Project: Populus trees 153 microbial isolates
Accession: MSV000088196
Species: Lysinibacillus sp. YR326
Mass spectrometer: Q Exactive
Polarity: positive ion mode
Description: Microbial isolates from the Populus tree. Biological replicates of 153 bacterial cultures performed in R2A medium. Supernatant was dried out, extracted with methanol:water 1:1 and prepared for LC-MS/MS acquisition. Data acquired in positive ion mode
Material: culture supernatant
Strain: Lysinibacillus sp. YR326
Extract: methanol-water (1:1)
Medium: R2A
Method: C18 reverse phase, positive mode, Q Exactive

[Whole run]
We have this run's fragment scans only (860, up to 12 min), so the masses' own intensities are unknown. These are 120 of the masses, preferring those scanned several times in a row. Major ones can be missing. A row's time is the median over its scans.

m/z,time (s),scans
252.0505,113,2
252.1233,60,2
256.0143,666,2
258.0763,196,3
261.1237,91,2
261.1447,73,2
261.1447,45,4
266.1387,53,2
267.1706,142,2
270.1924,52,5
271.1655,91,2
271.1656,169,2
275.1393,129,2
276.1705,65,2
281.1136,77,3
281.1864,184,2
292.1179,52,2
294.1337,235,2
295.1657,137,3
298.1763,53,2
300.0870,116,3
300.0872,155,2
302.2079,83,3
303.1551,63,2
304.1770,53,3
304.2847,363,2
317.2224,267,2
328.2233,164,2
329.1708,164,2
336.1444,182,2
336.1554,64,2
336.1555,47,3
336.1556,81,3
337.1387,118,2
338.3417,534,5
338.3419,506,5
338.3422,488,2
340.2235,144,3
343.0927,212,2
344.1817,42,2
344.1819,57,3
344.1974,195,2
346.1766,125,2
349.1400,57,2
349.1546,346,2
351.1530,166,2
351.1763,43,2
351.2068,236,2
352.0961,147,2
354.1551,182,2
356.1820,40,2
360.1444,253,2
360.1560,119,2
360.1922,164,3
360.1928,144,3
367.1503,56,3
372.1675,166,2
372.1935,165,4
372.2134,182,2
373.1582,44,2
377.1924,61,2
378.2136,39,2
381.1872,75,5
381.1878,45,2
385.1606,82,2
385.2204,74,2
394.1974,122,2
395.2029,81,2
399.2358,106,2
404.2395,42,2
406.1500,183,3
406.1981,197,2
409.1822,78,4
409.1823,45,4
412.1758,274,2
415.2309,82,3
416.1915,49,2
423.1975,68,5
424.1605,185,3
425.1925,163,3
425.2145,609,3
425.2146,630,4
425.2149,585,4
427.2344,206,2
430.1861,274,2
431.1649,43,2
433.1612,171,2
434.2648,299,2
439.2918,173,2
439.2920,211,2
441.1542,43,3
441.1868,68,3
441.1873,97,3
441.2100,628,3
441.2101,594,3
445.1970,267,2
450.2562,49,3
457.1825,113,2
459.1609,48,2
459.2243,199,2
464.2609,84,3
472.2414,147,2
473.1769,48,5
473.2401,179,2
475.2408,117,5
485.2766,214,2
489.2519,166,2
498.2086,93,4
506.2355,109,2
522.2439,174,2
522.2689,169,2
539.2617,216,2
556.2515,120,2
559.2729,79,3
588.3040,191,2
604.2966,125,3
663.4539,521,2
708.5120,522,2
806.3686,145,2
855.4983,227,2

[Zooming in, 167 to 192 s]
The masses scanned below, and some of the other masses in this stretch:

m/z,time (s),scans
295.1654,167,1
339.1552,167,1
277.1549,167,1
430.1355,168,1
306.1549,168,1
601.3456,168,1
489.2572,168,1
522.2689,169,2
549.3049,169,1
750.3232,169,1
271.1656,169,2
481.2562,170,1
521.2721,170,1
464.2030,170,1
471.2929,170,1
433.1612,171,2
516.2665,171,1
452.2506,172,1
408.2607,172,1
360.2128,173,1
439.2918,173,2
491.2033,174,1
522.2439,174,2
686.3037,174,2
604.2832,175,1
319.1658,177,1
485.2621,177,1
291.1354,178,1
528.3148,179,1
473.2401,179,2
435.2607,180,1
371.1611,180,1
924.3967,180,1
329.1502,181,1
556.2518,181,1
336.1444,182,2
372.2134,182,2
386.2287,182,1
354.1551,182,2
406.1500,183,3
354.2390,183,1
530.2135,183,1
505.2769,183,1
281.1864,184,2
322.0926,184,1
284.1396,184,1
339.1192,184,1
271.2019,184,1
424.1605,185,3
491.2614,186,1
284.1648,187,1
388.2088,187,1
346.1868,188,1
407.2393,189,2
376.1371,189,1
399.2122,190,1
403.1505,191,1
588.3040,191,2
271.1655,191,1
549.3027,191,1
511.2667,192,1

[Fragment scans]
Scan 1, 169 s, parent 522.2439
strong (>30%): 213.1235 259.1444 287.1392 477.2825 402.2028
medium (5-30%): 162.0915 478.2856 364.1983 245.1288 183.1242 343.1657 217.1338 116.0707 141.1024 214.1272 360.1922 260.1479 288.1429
Best ion formula, uncertain: C25H36N3O9+.
Assigned peaks:
  116.0707: C5H10NO2+
  141.1024: C7H13N2O+
  162.0915: C10H12NO+
  213.1235: C10H17N2O3+
  217.1338: C13H17N2O+
  245.1288: C14H17N2O2+
  259.1444: C15H19N2O2+
  287.1392: C16H19N2O3+
  343.1657: C19H23N2O4+
  360.1922: C19H26N3O4+
  364.1983: C16H30NO8+
  402.2028: C21H28N3O5+

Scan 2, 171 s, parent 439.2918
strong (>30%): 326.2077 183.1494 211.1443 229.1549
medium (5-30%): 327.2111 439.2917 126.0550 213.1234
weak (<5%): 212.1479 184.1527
C22H39N4O5+; most likely C22H38N4O5 as [M+H]+. No structure assigned. Likely class: Polypeptides.
Assigned peaks:
  126.0550: C6H8NO2+
  183.1494: C10H19N2O+
  211.1443: C11H19N2O2+
  213.1234: C10H17N2O3+
  229.1549: C11H21N2O3+
  326.2077: C16H28N3O4+
  439.2917: precursor
Ranked candidates for C22H38N4O5 [M+H]+:
  CC(C)CC(N)C(=O)N1CCCC1C(=O)N1CCCC1C(=O)NC(CC(C)C)C(=O)O 0.09
  CCC(C)C(N)C(=O)N1CCCC1C(=O)N1CCCC1C(=O)NC(CC(C)C)C(=O)O (in silico) 0.07
  CCC(C)C(NC(=O)C1CCCN1C(=O)C1CCCN1C(=O)C(N)CC(C)C)C(=O)O (in silico) 0.04
  CCC(C)C(N)C(=O)N1CCCC1C(=O)N1CCCC1C(=O)NC(C(=O)O)C(C)CC (in silico) 0.04
  none of these 0.76

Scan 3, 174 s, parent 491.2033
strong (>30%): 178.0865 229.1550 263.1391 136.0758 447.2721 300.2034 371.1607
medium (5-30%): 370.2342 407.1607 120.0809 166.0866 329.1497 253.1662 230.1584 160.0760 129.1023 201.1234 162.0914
C24H31N2O9+; most likely C24H30N2O9 as [M+H]+. No structure assigned.
Assigned peaks:
  129.1023: C6H13N2O+
  136.0758: C8H10NO+
  160.0760: C10H10NO+
  162.0914: C10H12NO+
  166.0866: C9H12NO2+
  178.0865: C10H12NO2+
  201.1234: C9H17N2O3+
  229.1550: C11H21N2O3+
  263.1391: C14H19N2O3+
  329.1497: C18H21N2O4+
  371.1607: C20H23N2O5+
  407.1607: C23H23N2O5+

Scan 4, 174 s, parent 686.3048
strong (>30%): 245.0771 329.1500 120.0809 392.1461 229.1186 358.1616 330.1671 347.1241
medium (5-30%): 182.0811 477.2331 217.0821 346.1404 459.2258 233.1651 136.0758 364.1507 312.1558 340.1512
C33H44N5O11+; most likely C33H43N5O11 as [M+H]+. No structure assigned.
Assigned peaks:
  136.0758: C8H10NO+
  182.0811: C9H12NO3+
  217.0821: C8H13N2O5+
  229.1186: C10H17N2O4+
  233.1651: C14H21N2O+
  245.0771: C9H13N2O6+
  312.1558: C14H22N3O5+
  329.1500: C18H21N2O4+
  330.1671: C14H24N3O6+
  340.1512: C15H22N3O6+
  346.1404: C17H20N3O5+
  347.1241: C17H19N2O6+
  358.1616: C15H24N3O7+
  364.1507: C17H22N3O6+
  392.1461: C18H22N3O7+

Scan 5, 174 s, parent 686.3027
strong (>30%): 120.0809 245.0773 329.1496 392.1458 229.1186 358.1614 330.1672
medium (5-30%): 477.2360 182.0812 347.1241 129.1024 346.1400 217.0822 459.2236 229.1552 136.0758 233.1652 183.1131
C33H44N5O11+; most likely C33H43N5O11 as [M+H]+. No structure assigned.
Assigned peaks:
  129.1024: C6H13N2O+
  136.0758: C8H10NO+
  182.0812: C9H12NO3+
  183.1131: C9H15N2O2+
  217.0822: C8H13N2O5+
  229.1186: C10H17N2O4+
  229.1552: C11H21N2O3+
  233.1652: C14H21N2O+
  245.0773: C9H13N2O6+
  329.1496: C18H21N2O4+
  330.1672: C14H24N3O6+
  346.1400: C17H20N3O5+
  347.1241: C17H19N2O6+
  358.1614: C15H24N3O7+
  392.1458: C18H22N3O7+

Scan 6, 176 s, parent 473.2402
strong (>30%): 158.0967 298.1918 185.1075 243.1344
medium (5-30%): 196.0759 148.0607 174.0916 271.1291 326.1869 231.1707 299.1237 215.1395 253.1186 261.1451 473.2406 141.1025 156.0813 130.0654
C24H33N4O6+; most likely C24H32N4O6 as [M+H]+. No structure assigned.
Assigned peaks:
  130.0654: C9H8N+
  141.1025: C7H13N2O+
  148.0607: C5H10NO4+
  156.0813: C11H10N+
  158.0967: C11H12N+
  174.0916: C11H12NO+
  185.1075: C12H13N2+
  196.0759: C13H10NO+
  215.1395: C10H19N2O3+
  231.1707: C11H23N2O3+
  243.1344: C11H19N2O4+
  253.1186: C12H17N2O4+
  261.1451: C11H21N2O5+
  271.1291: C12H19N2O5+
  298.1918: C18H24N3O+
  299.1237: C13H19N2O6+
  326.1869: C19H24N3O2+
  473.2406: precursor

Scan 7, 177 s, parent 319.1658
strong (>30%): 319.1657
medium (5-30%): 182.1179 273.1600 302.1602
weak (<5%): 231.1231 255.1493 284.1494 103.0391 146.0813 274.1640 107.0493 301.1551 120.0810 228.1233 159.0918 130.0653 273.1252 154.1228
C17H23N2O4+; most likely C17H22N2O4 as [M+H]+. No structure assigned.
Assigned peaks:
  103.0391: C4H7O3+
  107.0493: C7H7O+
  130.0653: C9H8N+
  146.0813: C6H12NO3+
  154.1228: C9H16NO+
  159.0918: C10H11N2+
  182.1179: C10H16NO2+
  228.1233: C11H18NO4+
  255.1493: C16H19N2O+
  273.1600: C16H21N2O2+
  301.1551: C17H21N2O3+
  319.1657: precursor
Ranked candidates for C17H22N2O4 [M+H]+:
  COC(=O)C1C(OC(=O)Nc2ccccc2)CC2CCC1N2C 0.07
  O=C(O)c1cccc(NC2CCC3CNC(C(=O)O)CC3C2)c1 0.05
  none of these 0.88

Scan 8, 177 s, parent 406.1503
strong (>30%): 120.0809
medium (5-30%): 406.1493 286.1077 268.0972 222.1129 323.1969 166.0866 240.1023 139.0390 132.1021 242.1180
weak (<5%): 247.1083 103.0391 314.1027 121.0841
The ion is C20H24NO8+. Likely class: Carboxylic acids and derivatives.
Assigned peaks:
  103.0391: C4H7O3+
  132.1021: C6H14NO2+
  139.0390: C7H7O3+
  166.0866: C9H12NO2+
  222.1129: C12H16NO3+
  240.1023: C15H14NO2+
  242.1180: C15H16NO2+
  268.0972: C16H14NO3+
  286.1077: C16H16NO4+
  406.1493: precursor

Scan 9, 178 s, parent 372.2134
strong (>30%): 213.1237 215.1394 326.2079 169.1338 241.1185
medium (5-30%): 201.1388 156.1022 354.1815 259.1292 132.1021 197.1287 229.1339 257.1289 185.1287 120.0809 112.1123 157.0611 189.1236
C17H30N3O6+; most likely C17H29N3O6 as [M+H]+. No structure assigned.
Assigned peaks:
  112.1123: C7H14N+
  132.1021: C6H14NO2+
  156.1022: C8H14NO2+
  157.0611: C6H9N2O3+
  169.1338: C9H17N2O+
  185.1287: C9H17N2O2+
  189.1236: C8H17N2O3+
  197.1287: C10H17N2O2+
  201.1388: C13H17N2+
  213.1237: C10H17N2O3+
  215.1394: C10H19N2O3+
  229.1339: C14H17N2O+
  241.1185: C11H17N2O4+
  257.1289: C15H17N2O2+
  259.1292: C11H19N2O5+
  326.2079: C16H28N3O4+

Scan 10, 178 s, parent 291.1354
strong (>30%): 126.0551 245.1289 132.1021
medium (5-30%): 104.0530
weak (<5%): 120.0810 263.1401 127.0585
C15H19N2O4+; most likely C15H18N2O4 as [M+H]+. No structure assigned.
Assigned peaks:
  126.0551: C6H8NO2+
  132.1021: C6H14NO2+
  245.1289: C14H17N2O2+

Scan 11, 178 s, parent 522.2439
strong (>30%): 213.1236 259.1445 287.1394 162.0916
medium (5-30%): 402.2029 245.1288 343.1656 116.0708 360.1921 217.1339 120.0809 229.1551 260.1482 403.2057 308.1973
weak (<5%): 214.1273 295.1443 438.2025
Best ion formula, uncertain: C25H36N3O9+.
Assigned peaks:
  116.0708: C5H10NO2+
  162.0916: C10H12NO+
  213.1236: C10H17N2O3+
  217.1339: C13H17N2O+
  229.1551: C11H21N2O3+
  245.1288: C14H17N2O2+
  259.1445: C15H19N2O2+
  287.1394: C16H19N2O3+
  295.1443: C18H19N2O2+
  308.1973: C16H26N3O3+
  343.1656: C19H23N2O4+
  360.1921: C19H26N3O4+
  402.2029: C21H28N3O5+
  438.2025: C24H28N3O5+

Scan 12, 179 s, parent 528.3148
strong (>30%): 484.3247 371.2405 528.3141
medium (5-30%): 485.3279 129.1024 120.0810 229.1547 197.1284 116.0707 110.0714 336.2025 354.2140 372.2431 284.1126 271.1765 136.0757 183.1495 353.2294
Losses from the precursor: CO2 to 484.3247. Low-mass fragments fit 136.0757 C8H10NO+, 129.1024 C6H13N2O+, 116.0707 C5H10NO2+, 110.0714 C5H8N3+.

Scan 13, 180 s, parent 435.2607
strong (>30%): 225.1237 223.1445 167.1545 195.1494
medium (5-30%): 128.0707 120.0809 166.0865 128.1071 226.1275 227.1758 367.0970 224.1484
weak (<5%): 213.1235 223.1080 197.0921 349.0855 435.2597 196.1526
C22H35N4O5+; most likely C22H34N4O5 as [M+H]+. No structure assigned.
Assigned peaks:
  128.0707: C6H10NO2+
  128.1071: C7H14NO+
  166.0865: C9H12NO2+
  167.1545: C10H19N2+
  195.1494: C11H19N2O+
  197.0921: C9H13N2O3+
  213.1235: C10H17N2O3+
  223.1080: C11H15N2O3+
  223.1445: C12H19N2O2+
  225.1237: C11H17N2O3+
  227.1758: C12H23N2O2+
  435.2597: precursor

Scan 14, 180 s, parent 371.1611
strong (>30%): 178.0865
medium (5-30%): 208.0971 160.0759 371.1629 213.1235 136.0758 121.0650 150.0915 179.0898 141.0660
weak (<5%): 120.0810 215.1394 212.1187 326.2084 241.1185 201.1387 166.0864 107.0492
C20H23N2O5+; most likely C20H22N2O5 as [M+H]+. No structure assigned.
Assigned peaks:
  121.0650: C8H9O+
  136.0758: C8H10NO+
  141.0660: C6H9N2O2+
  150.0915: C9H12NO+
  160.0759: C10H10NO+
  178.0865: C10H12NO2+
  208.0971: C11H14NO3+
  213.1235: C10H17N2O3+
  371.1629: precursor
Ranked candidates for C20H22N2O5 [M+H]+:
  CC(=O)NC(Cc1ccccc1)C(=O)NC(Cc1ccc(O)cc1)C(=O)O 0.09
  CC(=O)NC(Cc1ccc(O)cc1)C(=O)NC(Cc1ccccc1)C(=O)O (in silico) 0.03
  none of these 0.88

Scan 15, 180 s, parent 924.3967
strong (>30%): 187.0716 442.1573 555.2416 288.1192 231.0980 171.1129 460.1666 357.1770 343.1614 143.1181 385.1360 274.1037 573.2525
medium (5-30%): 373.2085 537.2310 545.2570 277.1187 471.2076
Low-mass fragments fit 171.1129 C8H15N2O2+, 143.1181 C7H15N2O+.

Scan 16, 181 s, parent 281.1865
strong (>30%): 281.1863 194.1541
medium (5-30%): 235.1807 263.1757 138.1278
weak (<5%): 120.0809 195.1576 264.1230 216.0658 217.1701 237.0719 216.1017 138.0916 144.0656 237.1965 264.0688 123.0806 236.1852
The ion is C15H25N2O3+.
Assigned peaks:
  138.0916: C8H12NO+
  138.1278: C9H16N+
  144.0656: C6H10NO3+
  194.1541: C12H20NO+
  217.1701: C14H21N2+
  235.1807: C14H23N2O+
  237.1965: C14H25N2O+
  263.1757: C15H23N2O2+
  281.1863: precursor

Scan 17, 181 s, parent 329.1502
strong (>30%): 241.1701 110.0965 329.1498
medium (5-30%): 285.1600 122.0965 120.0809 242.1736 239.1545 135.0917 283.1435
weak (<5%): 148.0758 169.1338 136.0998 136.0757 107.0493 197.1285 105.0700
C18H21N2O4+; most likely C18H20N2O4 as [M+H]+. No structure assigned.
Assigned peaks:
  110.0965: C7H12N+
  122.0965: C8H12N+
  135.0917: C8H11N2+
  148.0758: C9H10NO+
  239.1545: C16H19N2+
  241.1701: C16H21N2+
  283.1435: C17H19N2O2+
  285.1600: C17H21N2O2+
  329.1498: precursor

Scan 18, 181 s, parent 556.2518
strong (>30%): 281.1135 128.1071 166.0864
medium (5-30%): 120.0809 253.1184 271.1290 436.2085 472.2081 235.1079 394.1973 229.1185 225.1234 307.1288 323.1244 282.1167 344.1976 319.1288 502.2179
C25H38N3O11+; most likely C25H37N3O11 as [M+H]+. No structure assigned.
Assigned peaks:
  128.1071: C7H14NO+
  166.0864: C9H12NO2+
  225.1234: C11H17N2O3+
  229.1185: C10H17N2O4+
  235.1079: C12H15N2O3+
  253.1184: C12H17N2O4+
  271.1290: C12H19N2O5+
  281.1135: C13H17N2O5+
  307.1288: C15H19N2O5+
  319.1288: C16H19N2O5+
  323.1244: C15H19N2O6+
  344.1976: C19H26N3O3+
  394.1973: C19H28N3O6+
  436.2085: C21H30N3O7+
  472.2081: C24H30N3O7+
  502.2179: C25H32N3O8+

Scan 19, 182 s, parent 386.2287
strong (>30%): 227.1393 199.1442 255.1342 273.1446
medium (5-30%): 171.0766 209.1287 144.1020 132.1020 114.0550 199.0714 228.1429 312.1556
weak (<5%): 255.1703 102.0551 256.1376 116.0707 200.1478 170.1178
C18H32N3O6+; most likely C18H31N3O6 as [M+H]+. No structure assigned.
Assigned peaks:
  102.0551: C4H8NO2+
  114.0550: C5H8NO2+
  132.1020: C6H14NO2+
  144.1020: C7H14NO2+
  171.0766: C7H11N2O3+
  199.0714: C8H11N2O4+
  199.1442: C10H19N2O2+
  209.1287: C11H17N2O2+
  227.1393: C11H19N2O3+
  255.1342: C12H19N2O4+
  255.1703: C13H23N2O3+
  273.1446: C12H21N2O5+
  312.1556: C14H22N3O5+

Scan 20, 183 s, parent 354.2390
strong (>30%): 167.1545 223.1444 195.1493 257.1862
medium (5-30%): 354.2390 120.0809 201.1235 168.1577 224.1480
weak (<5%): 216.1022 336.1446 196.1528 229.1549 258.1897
C18H32N3O4+; most likely C18H31N3O4 as [M+H]+. No structure assigned. Likely class: Carboxylic acids and derivatives.
Assigned peaks:
  167.1545: C10H19N2+
  195.1493: C11H19N2O+
  201.1235: C9H17N2O3+
  223.1444: C12H19N2O2+
  257.1862: C13H25N2O3+
  354.2390: precursor

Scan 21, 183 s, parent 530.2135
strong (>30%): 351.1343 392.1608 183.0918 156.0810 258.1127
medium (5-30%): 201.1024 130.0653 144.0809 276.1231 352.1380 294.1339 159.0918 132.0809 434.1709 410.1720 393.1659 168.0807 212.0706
Low-mass fragments fit 159.0918 C10H11N2+, 156.0810 C11H10N+, 144.0809 C10H10N+, 132.0809 C9H10N+, 130.0653 C9H8N+. Possible markers: 130.0653 (indole methylene). Formula candidates: C26H32N3O9+, score 0.28.

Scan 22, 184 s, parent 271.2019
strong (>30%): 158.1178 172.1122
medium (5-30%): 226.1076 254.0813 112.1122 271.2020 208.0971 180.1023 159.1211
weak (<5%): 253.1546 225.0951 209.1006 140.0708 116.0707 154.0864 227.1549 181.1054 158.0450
Best ion formula, uncertain: C14H27N2O3+. Likely class: Carboxylic acids and derivatives.
Assigned peaks:
  112.1122: C7H14N+
  116.0707: C5H10NO2+
  140.0708: C7H10NO2+
  154.0864: C8H12NO2+
  158.1178: C8H16NO2+
  172.1122: C12H14N+
  271.2020: precursor

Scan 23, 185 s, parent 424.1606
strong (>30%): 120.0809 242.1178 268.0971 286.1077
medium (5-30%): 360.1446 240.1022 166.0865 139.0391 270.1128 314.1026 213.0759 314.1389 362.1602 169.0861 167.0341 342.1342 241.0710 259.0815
The ion is C20H26NO9+. Likely class: Carboxylic acids and derivatives.
Assigned peaks:
  139.0391: C7H7O3+
  166.0865: C9H12NO2+
  167.0341: C8H7O4+
  169.0861: C9H13O3+
  213.0759: C10H13O5+
  240.1022: C15H14NO2+
  241.0710: C11H13O6+
  242.1178: C15H16NO2+
  259.0815: C11H15O7+
  270.1128: C16H16NO3+
  286.1077: C16H16NO4+
  314.1026: C17H16NO5+
  314.1389: C18H20NO4+
  342.1342: C19H20NO5+
  360.1446: C19H22NO6+
  362.1602: C19H24NO6+

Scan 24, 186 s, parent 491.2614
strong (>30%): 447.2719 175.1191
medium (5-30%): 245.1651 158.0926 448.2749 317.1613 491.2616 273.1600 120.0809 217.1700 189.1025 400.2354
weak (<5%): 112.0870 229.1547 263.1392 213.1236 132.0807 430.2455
C23H35N6O6+; most likely C23H34N6O6 as [M+H]+. No structure assigned.
Assigned peaks:
  112.0870: C5H10N3+
  158.0926: C6H12N3O2+
  175.1191: C6H15N4O2+
  189.1025: C11H13N2O+
  217.1700: C14H21N2+
  229.1547: C11H21N2O3+
  245.1651: C15H21N2O+
  273.1600: C16H21N2O2+
  317.1613: C16H21N4O3+
  400.2354: C21H30N5O3+
  447.2719: C22H35N6O4+
  491.2616: precursor

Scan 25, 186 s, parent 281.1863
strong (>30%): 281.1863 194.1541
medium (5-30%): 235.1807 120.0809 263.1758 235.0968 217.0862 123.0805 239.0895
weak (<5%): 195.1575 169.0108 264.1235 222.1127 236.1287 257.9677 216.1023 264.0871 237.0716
The ion is C15H25N2O3+.
Assigned peaks:
  123.0805: C8H11O+
  194.1541: C12H20NO+
  222.1127: C12H16NO3+
  235.1807: C14H23N2O+
  263.1758: C15H23N2O2+
  281.1863: precursor

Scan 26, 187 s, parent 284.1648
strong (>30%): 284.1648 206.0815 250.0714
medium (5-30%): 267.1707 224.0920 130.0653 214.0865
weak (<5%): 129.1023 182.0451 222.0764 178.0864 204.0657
Low-mass fragments fit 130.0653 C9H8N+.

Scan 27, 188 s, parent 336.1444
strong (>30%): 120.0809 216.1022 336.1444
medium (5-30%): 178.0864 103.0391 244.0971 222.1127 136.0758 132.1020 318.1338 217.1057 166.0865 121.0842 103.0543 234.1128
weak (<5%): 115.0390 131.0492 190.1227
The ion is C17H22NO6+.
Assigned peaks:
  103.0391: C4H7O3+
  103.0543: C8H7+
  115.0390: C5H7O3+
  131.0492: C9H7O+
  132.1020: C6H14NO2+
  136.0758: C8H10NO+
  166.0865: C9H12NO2+
  178.0864: C10H12NO2+
  216.1022: C13H14NO2+
  222.1127: C12H16NO3+
  234.1128: C13H16NO3+
  244.0971: C14H14NO3+
  318.1338: C17H20NO5+
  336.1444: precursor

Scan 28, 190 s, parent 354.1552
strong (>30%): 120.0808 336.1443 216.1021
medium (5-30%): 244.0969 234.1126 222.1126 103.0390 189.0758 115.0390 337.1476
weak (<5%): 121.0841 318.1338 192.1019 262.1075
C17H24NO7+; most likely C17H23NO7 as [M+H]+. No structure assigned. Likely class: Carboxylic acids and derivatives.
Assigned peaks:
  103.0390: C4H7O3+
  115.0390: C5H7O3+
  189.0758: C8H13O5+
  216.1021: C13H14NO2+
  222.1126: C12H16NO3+
  234.1126: C13H16NO3+
  244.0969: C14H14NO3+
  318.1338: C17H20NO5+
  336.1443: C17H22NO6+

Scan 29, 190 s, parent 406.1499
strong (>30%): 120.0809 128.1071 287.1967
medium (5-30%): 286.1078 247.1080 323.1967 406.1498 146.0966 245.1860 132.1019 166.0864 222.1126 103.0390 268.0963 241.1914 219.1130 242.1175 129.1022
Best ion formula, uncertain: C20H24NO8+.
Assigned peaks:
  103.0390: C4H7O3+
  128.1071: C7H14NO+
  132.1019: C6H14NO2+
  146.0966: C10H12N+
  166.0864: C9H12NO2+
  222.1126: C12H16NO3+
  242.1175: C15H16NO2+
  268.0963: C16H14NO3+
  286.1078: C16H16NO4+
  406.1498: precursor

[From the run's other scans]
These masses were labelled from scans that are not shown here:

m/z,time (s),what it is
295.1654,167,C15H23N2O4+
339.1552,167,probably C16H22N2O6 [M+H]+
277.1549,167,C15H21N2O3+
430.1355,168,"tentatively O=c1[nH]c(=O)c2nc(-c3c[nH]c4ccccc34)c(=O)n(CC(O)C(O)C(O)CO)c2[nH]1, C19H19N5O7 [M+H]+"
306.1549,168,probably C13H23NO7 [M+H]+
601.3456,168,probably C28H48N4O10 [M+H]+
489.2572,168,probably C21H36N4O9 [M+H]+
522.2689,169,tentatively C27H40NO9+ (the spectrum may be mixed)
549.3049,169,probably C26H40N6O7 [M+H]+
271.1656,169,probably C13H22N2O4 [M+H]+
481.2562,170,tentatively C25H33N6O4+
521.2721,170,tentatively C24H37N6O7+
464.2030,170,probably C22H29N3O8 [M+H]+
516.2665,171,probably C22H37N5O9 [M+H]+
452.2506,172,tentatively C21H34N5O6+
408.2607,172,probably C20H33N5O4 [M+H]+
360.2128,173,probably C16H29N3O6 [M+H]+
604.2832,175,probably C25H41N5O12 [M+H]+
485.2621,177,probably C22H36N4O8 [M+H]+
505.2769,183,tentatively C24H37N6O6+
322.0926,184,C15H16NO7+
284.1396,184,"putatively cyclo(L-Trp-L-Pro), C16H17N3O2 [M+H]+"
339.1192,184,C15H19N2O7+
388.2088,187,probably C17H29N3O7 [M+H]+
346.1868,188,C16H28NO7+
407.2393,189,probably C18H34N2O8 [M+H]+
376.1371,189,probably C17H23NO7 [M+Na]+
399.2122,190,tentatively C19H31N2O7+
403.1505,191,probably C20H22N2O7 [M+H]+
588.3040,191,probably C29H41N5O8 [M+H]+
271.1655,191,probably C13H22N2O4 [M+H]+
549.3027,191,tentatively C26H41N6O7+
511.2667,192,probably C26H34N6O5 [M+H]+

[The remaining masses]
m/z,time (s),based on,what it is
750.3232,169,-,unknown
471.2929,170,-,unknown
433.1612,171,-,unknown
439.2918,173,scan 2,probably C22H38N4O5 [M+H]+
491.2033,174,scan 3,probably C24H30N2O9 [M+H]+
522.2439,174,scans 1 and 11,tentatively C25H36N3O9+
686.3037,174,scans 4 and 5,probably C33H43N5O11 [M+H]+
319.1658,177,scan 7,probably C17H22N2O4 [M+H]+
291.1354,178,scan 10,probably C15H18N2O4 [M+H]+
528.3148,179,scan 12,unknown
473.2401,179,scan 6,probably C24H32N4O6 [M+H]+
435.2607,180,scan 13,probably C22H34N4O5 [M+H]+
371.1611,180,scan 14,probably C20H22N2O5 [M+H]+
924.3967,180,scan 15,unknown
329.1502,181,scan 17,probably C18H20N2O4 [M+H]+
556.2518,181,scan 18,probably C25H37N3O11 [M+H]+
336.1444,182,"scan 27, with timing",probably [M+H-H2O]+ of the molecule that gives 354.1551 (C17H23NO7)
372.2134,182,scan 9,probably C17H29N3O6 [M+H]+
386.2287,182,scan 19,probably C18H31N3O6 [M+H]+
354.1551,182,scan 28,probably C17H23NO7 [M+H]+
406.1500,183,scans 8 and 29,C20H24NO8+
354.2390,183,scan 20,probably C18H31N3O4 [M+H]+
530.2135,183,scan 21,unknown
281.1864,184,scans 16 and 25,C15H25N2O3+
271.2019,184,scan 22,tentatively C14H27N2O3+
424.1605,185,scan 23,C20H26NO9+
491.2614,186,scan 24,probably C23H34N6O6 [M+H]+
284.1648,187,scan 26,unknown

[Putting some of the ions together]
- At 182 s, 2 masses probably come from one molecule, C17H23NO7: 354.1551 [M+H]+ and 336.1444 [M+H-H2O]+.